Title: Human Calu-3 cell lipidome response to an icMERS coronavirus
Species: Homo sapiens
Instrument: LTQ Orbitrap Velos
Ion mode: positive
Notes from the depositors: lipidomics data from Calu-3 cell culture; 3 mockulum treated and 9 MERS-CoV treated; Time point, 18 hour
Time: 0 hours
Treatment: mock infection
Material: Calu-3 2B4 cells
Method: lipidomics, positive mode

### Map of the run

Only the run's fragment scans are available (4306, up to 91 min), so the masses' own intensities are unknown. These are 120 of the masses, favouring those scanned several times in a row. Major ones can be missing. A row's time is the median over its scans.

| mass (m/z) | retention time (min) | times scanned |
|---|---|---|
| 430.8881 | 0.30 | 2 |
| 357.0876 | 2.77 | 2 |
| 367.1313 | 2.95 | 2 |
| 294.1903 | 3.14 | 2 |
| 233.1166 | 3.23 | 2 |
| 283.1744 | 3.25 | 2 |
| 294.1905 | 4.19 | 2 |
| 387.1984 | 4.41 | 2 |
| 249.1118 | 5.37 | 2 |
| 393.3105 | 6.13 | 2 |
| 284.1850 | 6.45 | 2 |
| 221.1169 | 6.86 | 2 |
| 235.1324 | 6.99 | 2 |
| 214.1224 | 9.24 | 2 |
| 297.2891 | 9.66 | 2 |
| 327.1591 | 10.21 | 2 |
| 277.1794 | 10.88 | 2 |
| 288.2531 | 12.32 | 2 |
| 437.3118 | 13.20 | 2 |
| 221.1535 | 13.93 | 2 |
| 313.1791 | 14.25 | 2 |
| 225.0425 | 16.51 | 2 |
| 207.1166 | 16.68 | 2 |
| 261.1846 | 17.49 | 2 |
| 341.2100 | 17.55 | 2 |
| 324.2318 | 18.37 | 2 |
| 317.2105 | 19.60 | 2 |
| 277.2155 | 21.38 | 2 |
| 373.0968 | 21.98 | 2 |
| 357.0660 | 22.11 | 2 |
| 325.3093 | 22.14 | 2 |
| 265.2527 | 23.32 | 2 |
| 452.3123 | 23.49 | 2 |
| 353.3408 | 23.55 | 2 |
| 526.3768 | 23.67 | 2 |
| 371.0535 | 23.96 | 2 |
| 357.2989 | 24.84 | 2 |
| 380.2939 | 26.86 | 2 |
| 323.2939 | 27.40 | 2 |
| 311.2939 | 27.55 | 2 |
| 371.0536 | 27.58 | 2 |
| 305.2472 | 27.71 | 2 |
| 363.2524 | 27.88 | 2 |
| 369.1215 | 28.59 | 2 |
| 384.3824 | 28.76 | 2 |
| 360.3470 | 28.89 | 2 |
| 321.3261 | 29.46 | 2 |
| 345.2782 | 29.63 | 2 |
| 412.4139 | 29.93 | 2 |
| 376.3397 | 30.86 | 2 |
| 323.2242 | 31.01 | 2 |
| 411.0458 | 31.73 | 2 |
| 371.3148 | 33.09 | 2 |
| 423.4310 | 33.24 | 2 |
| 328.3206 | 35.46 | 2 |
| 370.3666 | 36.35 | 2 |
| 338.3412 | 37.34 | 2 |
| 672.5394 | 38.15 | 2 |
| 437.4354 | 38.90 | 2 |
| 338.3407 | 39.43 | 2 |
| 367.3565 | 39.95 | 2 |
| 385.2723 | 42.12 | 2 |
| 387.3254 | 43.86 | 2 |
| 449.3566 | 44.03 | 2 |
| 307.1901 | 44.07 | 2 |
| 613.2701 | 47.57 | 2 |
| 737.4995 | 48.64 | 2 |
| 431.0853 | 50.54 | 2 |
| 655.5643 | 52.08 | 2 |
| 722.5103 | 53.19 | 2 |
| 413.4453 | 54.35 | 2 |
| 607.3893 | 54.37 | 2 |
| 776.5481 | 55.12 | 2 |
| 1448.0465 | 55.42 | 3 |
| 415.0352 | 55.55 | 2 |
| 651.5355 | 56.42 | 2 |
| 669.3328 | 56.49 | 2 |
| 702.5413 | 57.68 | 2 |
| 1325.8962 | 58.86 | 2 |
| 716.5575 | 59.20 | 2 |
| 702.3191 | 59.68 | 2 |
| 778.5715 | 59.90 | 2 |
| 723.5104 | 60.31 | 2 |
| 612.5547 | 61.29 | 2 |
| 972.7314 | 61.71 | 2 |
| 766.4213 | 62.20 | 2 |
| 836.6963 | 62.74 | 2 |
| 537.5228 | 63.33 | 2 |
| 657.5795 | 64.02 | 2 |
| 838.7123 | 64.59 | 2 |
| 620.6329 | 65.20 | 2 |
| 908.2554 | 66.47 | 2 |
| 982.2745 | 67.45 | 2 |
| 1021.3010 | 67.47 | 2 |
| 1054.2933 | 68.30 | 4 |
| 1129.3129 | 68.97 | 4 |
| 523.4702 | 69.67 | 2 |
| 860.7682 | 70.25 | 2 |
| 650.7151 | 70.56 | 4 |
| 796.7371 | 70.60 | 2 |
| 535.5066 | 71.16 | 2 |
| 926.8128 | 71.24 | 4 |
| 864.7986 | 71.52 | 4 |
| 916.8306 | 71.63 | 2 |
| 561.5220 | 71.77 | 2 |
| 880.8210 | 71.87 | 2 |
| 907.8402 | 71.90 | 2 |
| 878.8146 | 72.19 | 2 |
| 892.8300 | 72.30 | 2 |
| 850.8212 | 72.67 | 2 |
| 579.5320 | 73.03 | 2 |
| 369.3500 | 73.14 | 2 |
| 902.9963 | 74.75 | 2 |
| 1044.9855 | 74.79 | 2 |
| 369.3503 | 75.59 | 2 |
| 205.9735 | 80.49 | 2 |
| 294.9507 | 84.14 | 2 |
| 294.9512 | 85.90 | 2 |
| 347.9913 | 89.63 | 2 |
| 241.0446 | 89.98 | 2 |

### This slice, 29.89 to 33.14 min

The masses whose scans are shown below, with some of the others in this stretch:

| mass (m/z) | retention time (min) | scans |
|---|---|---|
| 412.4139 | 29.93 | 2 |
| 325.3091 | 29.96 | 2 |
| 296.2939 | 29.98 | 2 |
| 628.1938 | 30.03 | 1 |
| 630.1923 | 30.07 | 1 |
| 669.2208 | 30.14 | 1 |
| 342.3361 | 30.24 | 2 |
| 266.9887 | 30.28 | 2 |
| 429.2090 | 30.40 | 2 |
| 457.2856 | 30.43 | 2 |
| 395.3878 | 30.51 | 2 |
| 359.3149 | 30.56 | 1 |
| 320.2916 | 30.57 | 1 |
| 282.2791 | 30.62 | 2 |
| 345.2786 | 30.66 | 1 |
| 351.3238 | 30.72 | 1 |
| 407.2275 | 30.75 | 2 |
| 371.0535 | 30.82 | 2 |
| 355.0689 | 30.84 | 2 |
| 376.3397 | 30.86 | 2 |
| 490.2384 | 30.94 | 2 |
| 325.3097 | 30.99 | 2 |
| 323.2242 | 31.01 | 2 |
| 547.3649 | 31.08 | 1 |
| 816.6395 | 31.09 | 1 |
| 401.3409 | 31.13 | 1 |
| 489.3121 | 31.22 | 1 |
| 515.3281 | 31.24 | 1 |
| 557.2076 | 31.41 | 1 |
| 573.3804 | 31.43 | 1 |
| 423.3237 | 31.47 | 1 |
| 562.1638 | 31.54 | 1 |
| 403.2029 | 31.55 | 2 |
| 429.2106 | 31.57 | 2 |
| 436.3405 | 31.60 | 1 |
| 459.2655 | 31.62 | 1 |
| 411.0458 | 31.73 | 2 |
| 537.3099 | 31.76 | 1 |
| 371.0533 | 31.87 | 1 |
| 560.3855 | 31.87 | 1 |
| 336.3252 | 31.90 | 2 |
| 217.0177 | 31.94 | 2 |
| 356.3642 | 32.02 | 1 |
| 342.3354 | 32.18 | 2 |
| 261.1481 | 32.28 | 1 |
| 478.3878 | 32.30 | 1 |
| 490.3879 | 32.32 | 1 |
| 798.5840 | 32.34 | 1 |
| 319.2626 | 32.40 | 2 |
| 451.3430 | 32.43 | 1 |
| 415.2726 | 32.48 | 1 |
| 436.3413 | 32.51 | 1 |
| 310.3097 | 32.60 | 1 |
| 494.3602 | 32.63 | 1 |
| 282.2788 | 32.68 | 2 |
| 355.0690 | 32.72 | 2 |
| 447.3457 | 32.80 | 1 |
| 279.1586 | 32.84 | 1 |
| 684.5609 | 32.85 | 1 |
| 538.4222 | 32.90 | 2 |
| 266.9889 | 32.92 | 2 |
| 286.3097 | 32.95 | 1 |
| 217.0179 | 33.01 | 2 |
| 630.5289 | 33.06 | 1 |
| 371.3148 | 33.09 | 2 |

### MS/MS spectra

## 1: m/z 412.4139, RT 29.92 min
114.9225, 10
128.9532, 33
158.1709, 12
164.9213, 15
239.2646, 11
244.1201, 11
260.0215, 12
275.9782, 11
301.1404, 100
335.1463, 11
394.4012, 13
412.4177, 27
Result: Ion formula probably C26H54NO2+. This scan alone may not settle the call. Much of the strong signal is not assigned to this ion.

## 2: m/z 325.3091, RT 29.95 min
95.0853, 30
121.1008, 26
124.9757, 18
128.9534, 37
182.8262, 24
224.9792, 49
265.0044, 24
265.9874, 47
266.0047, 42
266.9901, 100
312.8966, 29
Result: Ion formula probably C21H41O2+. This scan alone may not settle the call.

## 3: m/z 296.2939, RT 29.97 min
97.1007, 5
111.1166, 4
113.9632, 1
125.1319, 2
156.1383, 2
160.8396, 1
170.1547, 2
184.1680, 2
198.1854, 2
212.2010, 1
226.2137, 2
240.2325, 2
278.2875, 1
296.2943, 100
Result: Likely formula C19H37NO ([M+H]+, ion C19H38NO+). Estimated probability 0.92.
Fragment ions:
  97.1007 = C7H13+
  111.1166 = C8H15+
  125.1319 = C9H17+
  156.1383 = C9H18NO+
  198.1854 = C12H24NO+
  212.2010 = C13H26NO+
  240.2325 = C15H30NO+
  296.2943 = C19H38NO+ precursor

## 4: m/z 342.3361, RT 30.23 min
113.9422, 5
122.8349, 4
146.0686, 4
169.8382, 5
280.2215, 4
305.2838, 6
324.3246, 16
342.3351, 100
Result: Composition C21H44NO2+; not identified further.

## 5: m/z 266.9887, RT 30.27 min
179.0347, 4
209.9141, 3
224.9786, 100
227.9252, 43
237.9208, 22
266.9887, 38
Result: Likely inorganic or metal-containing ion. Estimated probability 0.80.

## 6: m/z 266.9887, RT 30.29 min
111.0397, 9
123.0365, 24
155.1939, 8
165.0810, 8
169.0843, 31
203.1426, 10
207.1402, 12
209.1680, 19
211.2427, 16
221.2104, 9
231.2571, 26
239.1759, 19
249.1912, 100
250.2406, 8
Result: Likely inorganic or metal-containing ion. This scan alone may not settle the call. Estimated probability 0.78.

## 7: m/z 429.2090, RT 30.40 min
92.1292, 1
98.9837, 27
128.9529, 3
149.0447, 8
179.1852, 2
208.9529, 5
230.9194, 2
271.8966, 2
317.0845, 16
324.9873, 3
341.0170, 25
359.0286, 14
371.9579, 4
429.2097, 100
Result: Likely siloxane background ion. Estimated probability 0.95.

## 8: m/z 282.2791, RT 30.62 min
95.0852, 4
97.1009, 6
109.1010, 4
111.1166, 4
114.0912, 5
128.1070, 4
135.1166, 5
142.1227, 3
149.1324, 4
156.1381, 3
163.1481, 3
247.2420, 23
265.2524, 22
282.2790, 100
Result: A weak lead: FA 18:1 amide, C18H35NO, [M+H]+. Estimated probability 0.61.
Fragment ions:
  95.0852 = C7H11+
  97.1009 = C7H13+
  109.1010 = C8H13+
  111.1166 = C8H15+
  114.0912 = C6H12NO+
  128.1070 = C7H14NO+
  135.1166 = C10H15+
  142.1227 = C8H16NO+
  149.1324 = C11H17+
  156.1381 = C9H18NO+
  247.2420 = C18H31+
  265.2524 = C18H33O+
  282.2790 = C18H36NO+ precursor

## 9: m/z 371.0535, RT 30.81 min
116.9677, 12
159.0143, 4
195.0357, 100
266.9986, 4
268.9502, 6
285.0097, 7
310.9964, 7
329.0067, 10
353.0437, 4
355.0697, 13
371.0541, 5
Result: Likely metal adduct ion. This scan alone may not settle the call. Estimated probability 0.76.

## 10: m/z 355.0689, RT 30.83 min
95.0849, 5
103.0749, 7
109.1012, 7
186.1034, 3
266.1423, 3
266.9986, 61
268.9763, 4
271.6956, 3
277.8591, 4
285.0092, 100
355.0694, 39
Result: Likely siloxane background ion. Estimated probability 0.95.

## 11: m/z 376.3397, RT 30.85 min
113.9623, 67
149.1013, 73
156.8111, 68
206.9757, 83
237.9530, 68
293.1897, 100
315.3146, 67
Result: Ion formula probably C21H46NO4+. This scan alone may not settle the call.

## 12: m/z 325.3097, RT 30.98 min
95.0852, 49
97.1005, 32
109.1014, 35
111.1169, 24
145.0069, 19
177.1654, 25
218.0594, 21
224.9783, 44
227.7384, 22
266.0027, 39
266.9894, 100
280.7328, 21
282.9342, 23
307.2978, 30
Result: Ion formula probably C21H41O2+.

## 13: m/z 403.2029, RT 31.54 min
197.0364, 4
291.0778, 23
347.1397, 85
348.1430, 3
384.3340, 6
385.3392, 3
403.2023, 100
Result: Ion formula probably C23H32O4P+. Estimated probability 0.60.
Ranked candidates for C23H31O4P [M+H]+:
  Cc1cc2c(c(C(C)(C)C)c1)OP(=O)(O)Oc1c(cc(C)cc1C(C)(C)C)C2 0.26
  not listed 0.74
Fragment ions:
  197.0364 = C9H10O3P+
  291.0778 = C15H16O4P+
  347.1397 = C19H24O4P+
  403.2023 = C23H32O4P+ precursor

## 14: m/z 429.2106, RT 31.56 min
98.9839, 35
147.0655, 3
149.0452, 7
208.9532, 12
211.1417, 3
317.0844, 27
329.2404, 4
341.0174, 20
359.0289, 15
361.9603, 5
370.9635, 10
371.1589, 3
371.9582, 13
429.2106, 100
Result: Likely siloxane background ion. This scan alone may not settle the call. Estimated probability 0.88.

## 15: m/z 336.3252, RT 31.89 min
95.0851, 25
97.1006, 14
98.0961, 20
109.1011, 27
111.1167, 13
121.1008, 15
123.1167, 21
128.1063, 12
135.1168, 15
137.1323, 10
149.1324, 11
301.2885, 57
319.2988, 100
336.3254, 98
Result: A weak lead: FA 22:2 amide, C22H41NO, [M+H]+. Estimated probability 0.78.
Fragment ions:
  95.0851 = C7H11+
  97.1006 = C7H13+
  98.0961 = C6H12N+
  109.1011 = C8H13+
  111.1167 = C8H15+
  121.1008 = C9H13+
  123.1167 = C9H15+
  128.1063 = C7H14NO+
  135.1168 = C10H15+
  137.1323 = C10H17+
  149.1324 = C11H17+
  301.2885 = C22H37+
  319.2988 = C22H39O+
  336.3254 = C22H42NO+ precursor

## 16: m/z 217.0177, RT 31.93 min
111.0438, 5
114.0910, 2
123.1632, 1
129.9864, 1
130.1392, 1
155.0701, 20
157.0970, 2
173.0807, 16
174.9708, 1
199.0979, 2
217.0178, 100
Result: Fragments with one fitting formula: 111.0438 C6H7O2+.

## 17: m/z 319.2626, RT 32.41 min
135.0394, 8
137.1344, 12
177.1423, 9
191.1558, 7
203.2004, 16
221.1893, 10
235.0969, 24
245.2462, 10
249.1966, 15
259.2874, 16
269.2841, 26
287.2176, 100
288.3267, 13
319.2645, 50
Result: Ion formula probably C21H35O2+. Much of the strong signal is not assigned to this ion.

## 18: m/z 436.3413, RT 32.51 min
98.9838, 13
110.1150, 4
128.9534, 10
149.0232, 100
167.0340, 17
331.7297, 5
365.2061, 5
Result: Likely formula C26H42O4 ([M+NH4]+, ion C26H46NO4+). Estimated probability 0.81. Likely class: Benzene and substituted derivatives.
Ranked candidates for C26H42O4 [M+NH4]+:
  Dinonyl phthalate, CCCCCCCCCOC(=O)c1ccccc1C(=O)OCCCCCCCCC 0.10
  dinonan-2-yl benzene-1,3-dicarboxylate, CCCCCCCC(C)OC(=O)c1cccc(C(=O)OC(C)CCCCCCC)c1 0.03
  Di(2,6-dimethyl-4-heptyl) phthalate, CC(C)CC(CC(C)C)OC(=O)c1ccccc1C(=O)OC(CC(C)C)CC(C)C 0.03
  not listed 0.84
Fragment ions:
  149.0232 = C8H5O3+
  167.0340 = C8H7O4+

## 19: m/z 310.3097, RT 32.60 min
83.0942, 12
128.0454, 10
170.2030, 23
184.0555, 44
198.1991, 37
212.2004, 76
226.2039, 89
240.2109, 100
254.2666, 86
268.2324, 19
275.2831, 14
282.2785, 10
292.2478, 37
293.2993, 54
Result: Ion formula probably C20H40NO+.

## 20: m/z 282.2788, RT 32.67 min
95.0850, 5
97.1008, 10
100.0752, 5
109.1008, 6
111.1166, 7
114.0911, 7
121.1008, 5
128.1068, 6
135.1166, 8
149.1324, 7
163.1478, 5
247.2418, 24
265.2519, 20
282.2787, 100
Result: A weak lead: FA 18:1 amide, C18H35NO, [M+H]+. Estimated probability 0.61.
Fragment ions:
  95.0850 = C7H11+
  97.1008 = C7H13+
  100.0752 = C5H10NO+
  109.1008 = C8H13+
  111.1166 = C8H15+
  114.0911 = C6H12NO+
  121.1008 = C9H13+
  128.1068 = C7H14NO+
  135.1166 = C10H15+
  149.1324 = C11H17+
  247.2418 = C18H31+
  265.2519 = C18H33O+
  282.2787 = C18H36NO+ precursor

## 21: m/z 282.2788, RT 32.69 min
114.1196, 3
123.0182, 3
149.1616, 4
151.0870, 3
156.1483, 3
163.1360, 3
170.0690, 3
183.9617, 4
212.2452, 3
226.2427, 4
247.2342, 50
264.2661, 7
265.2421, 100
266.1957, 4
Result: Ion formula probably C18H36NO+. This scan alone may not settle the call.

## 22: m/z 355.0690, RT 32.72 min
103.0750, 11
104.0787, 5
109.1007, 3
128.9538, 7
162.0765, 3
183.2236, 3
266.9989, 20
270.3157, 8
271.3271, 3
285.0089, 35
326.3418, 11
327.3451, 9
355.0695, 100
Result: Likely siloxane background ion. This scan alone may not settle the call. Estimated probability 0.93.

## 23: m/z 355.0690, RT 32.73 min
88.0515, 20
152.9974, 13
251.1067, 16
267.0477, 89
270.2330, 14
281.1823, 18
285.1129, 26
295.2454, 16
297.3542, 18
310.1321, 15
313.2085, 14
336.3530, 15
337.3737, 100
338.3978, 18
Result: Likely siloxane background ion. This scan alone may not settle the call. Estimated probability 0.93.

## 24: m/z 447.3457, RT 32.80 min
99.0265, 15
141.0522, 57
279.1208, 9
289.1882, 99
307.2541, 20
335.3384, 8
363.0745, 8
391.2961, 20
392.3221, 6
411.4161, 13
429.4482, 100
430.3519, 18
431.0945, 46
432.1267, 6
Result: Ion formula probably C28H47O4+. This scan alone may not settle the call. Much of the strong signal is not assigned to this ion.

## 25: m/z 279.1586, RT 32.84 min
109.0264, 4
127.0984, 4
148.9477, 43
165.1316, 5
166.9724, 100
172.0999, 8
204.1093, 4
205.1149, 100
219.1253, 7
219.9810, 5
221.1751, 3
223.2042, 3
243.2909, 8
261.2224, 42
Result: Composition C16H23O4+; not identified further. This scan alone may not settle the call. Much of the strong signal is not assigned to this ion.

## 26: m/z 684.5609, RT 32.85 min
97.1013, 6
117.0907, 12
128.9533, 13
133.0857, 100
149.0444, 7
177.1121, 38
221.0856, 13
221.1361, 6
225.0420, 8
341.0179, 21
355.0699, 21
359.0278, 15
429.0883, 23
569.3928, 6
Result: Likely siloxane background ion. Estimated probability 0.95.

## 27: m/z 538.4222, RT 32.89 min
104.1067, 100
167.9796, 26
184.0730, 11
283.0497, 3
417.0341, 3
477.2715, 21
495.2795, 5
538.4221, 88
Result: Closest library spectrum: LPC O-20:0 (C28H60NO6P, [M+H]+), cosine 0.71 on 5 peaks; too weak to name it. Tentative formulas, best first: C28H61NO6P+ 0.46. Fragments with one fitting formula: 104.1067 C5H14NO+. Possible markers: 104.1067 (choline).

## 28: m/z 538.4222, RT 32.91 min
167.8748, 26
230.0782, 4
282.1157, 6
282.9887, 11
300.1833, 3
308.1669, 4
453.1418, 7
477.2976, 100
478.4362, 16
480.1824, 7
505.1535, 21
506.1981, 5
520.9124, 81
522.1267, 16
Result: Composition C28H61NO6P+; not identified further. This scan alone may not settle the call.

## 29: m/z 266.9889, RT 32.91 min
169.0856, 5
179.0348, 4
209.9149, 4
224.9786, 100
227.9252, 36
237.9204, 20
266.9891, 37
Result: Likely inorganic or metal-containing ion. Estimated probability 0.80.

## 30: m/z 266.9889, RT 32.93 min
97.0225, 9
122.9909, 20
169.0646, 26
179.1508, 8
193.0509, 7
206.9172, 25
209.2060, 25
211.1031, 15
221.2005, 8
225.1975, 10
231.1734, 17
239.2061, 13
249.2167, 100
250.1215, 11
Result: Likely inorganic or metal-containing ion. This scan alone may not settle the call. Estimated probability 0.78.

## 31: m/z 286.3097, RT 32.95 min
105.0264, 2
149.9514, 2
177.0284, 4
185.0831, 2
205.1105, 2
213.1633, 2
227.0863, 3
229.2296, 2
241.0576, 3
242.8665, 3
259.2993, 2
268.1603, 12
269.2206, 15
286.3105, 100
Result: Ion formula probably C18H40NO+. This scan alone may not settle the call.

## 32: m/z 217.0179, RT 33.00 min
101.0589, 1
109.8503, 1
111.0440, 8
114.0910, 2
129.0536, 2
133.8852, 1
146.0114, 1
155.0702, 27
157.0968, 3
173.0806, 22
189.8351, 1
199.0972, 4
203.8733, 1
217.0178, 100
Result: Fragments with one fitting formula: 111.0440 C6H7O2+.

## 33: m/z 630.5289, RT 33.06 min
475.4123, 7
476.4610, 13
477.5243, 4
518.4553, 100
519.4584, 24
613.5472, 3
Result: Likely inorganic or metal-containing ion. This scan alone may not settle the call. Estimated probability 0.78.

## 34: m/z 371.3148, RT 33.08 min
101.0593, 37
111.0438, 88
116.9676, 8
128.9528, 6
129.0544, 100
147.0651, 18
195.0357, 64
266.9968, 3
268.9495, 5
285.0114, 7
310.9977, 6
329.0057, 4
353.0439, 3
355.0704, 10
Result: [M+H]+ of C22H42O4, probably Di(2-ethylhexyl) adipate, CCCCC(CC)COC(=O)CCCCC(=O)OCC(CC)CCCC. Estimated probability 0.78. Likely class: Fatty Acyls.
Ranked candidates for C22H42O4 [M+H]+:
  Di(2-ethylhexyl) adipate, CCCCC(CC)COC(=O)CCCCC(=O)OCC(CC)CCCC 0.78
  Dioctyl adipate, CCCCCCCCOC(=O)CCCCC(=O)OCCCCCCCC 0.05
  not listed 0.17
Fragment ions:
  101.0593 = C5H9O2+
  111.0438 = C6H7O2+
  129.0544 = C6H9O3+
  147.0651 = C6H11O4+

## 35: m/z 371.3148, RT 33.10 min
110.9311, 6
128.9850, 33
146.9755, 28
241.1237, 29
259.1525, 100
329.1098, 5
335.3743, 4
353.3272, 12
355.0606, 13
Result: Composition C22H43O4+; not identified further. This scan alone may not settle the call. Much of the strong signal is not assigned to this ion.

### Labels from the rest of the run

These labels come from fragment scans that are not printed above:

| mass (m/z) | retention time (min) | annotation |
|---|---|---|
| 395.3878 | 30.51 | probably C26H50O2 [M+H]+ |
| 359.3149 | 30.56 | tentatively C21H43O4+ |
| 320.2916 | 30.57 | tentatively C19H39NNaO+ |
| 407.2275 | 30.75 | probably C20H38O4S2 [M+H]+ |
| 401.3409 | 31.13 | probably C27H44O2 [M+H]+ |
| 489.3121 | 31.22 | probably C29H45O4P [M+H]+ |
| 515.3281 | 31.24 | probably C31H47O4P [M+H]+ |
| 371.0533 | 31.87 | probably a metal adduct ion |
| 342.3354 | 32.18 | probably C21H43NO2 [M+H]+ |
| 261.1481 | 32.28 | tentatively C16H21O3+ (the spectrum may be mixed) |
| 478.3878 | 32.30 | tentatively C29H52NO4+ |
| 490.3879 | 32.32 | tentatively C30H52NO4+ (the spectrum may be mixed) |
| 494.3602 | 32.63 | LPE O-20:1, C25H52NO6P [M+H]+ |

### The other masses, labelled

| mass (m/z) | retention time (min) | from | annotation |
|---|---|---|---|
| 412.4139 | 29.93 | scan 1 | tentatively C26H54NO2+ (the spectrum may be mixed) |
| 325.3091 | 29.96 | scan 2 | tentatively C21H41O2+ |
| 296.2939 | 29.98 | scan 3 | probably C19H37NO [M+H]+ |
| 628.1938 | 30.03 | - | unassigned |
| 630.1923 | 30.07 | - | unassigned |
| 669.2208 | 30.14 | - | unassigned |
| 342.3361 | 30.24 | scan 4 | probably C21H44NO2+ |
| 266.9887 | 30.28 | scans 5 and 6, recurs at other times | probably an inorganic or metal-containing ion (perhaps background, or a peak's tail) |
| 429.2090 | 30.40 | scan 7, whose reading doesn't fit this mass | unassigned |
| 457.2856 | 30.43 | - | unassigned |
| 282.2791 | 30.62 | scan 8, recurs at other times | tentatively FA 18:1 amide, C18H35NO [M+H]+, usually a lab contaminant (perhaps background, or a peak's tail) |
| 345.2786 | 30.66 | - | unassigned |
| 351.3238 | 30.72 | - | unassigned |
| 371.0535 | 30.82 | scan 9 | probably a metal adduct ion |
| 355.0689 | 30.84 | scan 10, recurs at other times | probably a siloxane background ion (perhaps background, or a peak's tail) |
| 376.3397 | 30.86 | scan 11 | tentatively C21H46NO4+ |
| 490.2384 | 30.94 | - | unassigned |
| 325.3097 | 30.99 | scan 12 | tentatively C21H41O2+ |
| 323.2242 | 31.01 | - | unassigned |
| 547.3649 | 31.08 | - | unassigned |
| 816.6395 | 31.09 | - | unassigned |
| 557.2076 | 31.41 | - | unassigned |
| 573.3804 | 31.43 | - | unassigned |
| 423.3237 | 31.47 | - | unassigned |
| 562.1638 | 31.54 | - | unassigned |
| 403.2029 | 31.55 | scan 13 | tentatively C23H32O4P+ |
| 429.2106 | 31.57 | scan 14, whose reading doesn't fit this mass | unassigned |
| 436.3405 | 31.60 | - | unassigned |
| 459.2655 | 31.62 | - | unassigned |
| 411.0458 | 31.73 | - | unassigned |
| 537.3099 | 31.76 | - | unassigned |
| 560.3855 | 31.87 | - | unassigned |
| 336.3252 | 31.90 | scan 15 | tentatively FA 22:2 amide, C22H41NO [M+H]+, usually a lab contaminant |
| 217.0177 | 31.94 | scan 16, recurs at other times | unassigned (perhaps background, or a peak's tail) |
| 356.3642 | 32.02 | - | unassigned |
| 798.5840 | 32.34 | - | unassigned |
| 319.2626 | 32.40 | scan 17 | tentatively C21H35O2+ (the spectrum may be mixed) |
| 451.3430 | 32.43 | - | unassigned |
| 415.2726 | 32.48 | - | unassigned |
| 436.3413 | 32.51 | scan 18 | probably C26H42O4 [M+NH4]+ |
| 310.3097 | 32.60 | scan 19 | tentatively C20H40NO+ |
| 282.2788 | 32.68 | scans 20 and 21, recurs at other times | tentatively FA 18:1 amide, C18H35NO [M+H]+, usually a lab contaminant (perhaps background, or a peak's tail) |
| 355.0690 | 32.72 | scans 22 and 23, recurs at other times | probably a siloxane background ion (perhaps background, or a peak's tail) |
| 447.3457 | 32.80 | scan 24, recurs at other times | tentatively C28H47O4+ (the spectrum may be mixed) (perhaps background, or a peak's tail) |
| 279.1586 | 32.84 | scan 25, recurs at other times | probably C16H23O4+ (the spectrum may be mixed) (perhaps background, or a peak's tail) |
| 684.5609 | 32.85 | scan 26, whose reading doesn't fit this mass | unassigned |
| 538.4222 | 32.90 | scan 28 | probably C28H61NO6P+ |
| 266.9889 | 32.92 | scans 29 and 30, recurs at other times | probably an inorganic or metal-containing ion (perhaps background, or a peak's tail) |
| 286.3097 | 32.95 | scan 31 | tentatively C18H40NO+ |
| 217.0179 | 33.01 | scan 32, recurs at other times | unassigned (perhaps background, or a peak's tail) |
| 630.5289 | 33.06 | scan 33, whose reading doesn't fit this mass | unassigned |
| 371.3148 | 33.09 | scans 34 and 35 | likely Di(2-ethylhexyl) adipate, C22H42O4 [M+H]+, usually a lab contaminant |